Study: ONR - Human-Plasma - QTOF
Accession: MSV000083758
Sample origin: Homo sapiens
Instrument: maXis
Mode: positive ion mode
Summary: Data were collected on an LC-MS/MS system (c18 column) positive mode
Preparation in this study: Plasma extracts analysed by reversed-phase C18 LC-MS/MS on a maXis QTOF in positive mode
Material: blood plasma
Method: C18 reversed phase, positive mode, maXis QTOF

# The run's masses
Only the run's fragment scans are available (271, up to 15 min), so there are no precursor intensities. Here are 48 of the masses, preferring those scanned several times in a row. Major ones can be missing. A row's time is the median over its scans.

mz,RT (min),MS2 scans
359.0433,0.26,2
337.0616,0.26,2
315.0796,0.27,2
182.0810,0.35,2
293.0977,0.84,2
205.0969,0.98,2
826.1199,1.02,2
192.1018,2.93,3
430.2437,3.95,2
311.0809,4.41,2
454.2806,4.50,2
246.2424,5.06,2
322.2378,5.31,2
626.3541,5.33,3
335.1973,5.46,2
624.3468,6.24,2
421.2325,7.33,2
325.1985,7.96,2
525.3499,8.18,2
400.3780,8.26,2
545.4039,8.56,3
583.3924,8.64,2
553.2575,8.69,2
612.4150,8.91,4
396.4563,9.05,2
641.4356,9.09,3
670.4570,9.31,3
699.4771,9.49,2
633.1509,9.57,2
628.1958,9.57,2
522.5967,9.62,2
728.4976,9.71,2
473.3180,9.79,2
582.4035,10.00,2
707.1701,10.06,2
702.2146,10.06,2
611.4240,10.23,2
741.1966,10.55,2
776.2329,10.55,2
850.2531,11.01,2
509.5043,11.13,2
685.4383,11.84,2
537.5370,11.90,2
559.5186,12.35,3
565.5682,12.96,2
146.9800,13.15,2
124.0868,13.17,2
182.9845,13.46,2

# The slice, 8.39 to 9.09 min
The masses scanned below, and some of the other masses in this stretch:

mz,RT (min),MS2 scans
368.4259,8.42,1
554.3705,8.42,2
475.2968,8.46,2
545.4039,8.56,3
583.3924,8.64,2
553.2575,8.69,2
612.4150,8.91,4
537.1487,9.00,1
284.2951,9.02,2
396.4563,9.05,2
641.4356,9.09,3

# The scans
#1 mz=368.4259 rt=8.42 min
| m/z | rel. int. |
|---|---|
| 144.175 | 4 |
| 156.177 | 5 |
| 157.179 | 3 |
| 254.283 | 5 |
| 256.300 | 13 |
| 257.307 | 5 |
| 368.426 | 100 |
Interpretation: Likely methyltrioctylammonium, CCCCCCCC[N+](C)(CCCCCCCC)CCCCCCCC (C25H54N, [M]+). Confidence 0.78. Class: Organonitrogen compounds.
Candidates for C25H54N [M]+, with the chance of each:
  methyltrioctylammonium, CCCCCCCC[N+](C)(CCCCCCCC)CCCCCCCC: 0.78
  not listed: 0.22
Peaks:
  144.175 = C9H22N+
  254.283 = C17H36N+ (loss of C8H18)
  256.300 = C17H38N+ (loss of C8H16)
  368.426 = precursor

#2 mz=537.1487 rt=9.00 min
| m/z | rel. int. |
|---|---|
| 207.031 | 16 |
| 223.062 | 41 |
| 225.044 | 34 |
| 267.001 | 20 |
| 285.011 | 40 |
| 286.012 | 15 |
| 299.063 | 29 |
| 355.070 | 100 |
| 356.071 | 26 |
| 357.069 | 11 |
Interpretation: Likely siloxane background ion. Confidence 0.95.

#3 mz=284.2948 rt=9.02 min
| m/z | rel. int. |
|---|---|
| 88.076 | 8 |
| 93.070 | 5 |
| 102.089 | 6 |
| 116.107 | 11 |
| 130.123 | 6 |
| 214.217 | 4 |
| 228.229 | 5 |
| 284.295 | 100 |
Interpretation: C18H38NO+; most likely C18H37NO as [M+H]+. No structure assigned. Confidence 0.93.
Candidates for C18H37NO [M+H]+, with the chance of each:
  N-Isopentyltridecanamide, CCCCCCCCCCCCC(=O)NCCC(C)C: 0.11
  N-butyltetradecanamide, CCCCCCCCCCCCCC(=O)NCCCC: 0.09
  amylamine-C13:0, CCCCCCCCCCCCC(=O)NCCCCC: 0.08
  not listed: 0.72
Peaks:
  88.076 = C4H10NO+ (loss of C14H28)
  93.070 = C7H9+
  116.107 = C6H14NO+ (loss of C12H24)
  130.123 = C7H16NO+ (loss of C11H22)
  214.217 = C13H28NO+ (loss of C5H10)
  284.295 = precursor

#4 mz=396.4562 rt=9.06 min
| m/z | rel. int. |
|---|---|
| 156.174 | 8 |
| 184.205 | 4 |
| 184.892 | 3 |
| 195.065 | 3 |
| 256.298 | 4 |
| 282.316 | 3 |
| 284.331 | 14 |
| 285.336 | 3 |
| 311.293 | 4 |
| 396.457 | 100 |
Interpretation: Tentatively decyl-methyl-dioctylazanium, CCCCCCCCCC[N+](C)(CCCCCCCC)CCCCCCCC or a related isomer (C27H58N, [M]+). Confidence 0.56. Class: Organonitrogen compounds.
Peaks:
  156.174 = C10H22N+
  184.205 = C12H26N+
  256.298 = C17H38N+ (loss of C10H20)
  284.331 = C19H42N+ (loss of C8H16)
  396.457 = precursor

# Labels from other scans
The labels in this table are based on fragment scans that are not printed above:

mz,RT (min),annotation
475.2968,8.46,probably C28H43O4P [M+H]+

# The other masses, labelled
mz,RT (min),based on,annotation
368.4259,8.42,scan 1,"likely methyltrioctylammonium, C25H54N [M]+, usually a lab contaminant"
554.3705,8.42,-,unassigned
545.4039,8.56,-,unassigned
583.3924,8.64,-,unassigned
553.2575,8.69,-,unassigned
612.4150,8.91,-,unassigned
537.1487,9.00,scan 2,probably a siloxane background ion
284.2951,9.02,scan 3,probably C18H37NO [M+H]+
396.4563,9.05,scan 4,"tentatively decyl-methyl-dioctylazanium or an isomer, C27H58N [M]+, usually a lab contaminant"
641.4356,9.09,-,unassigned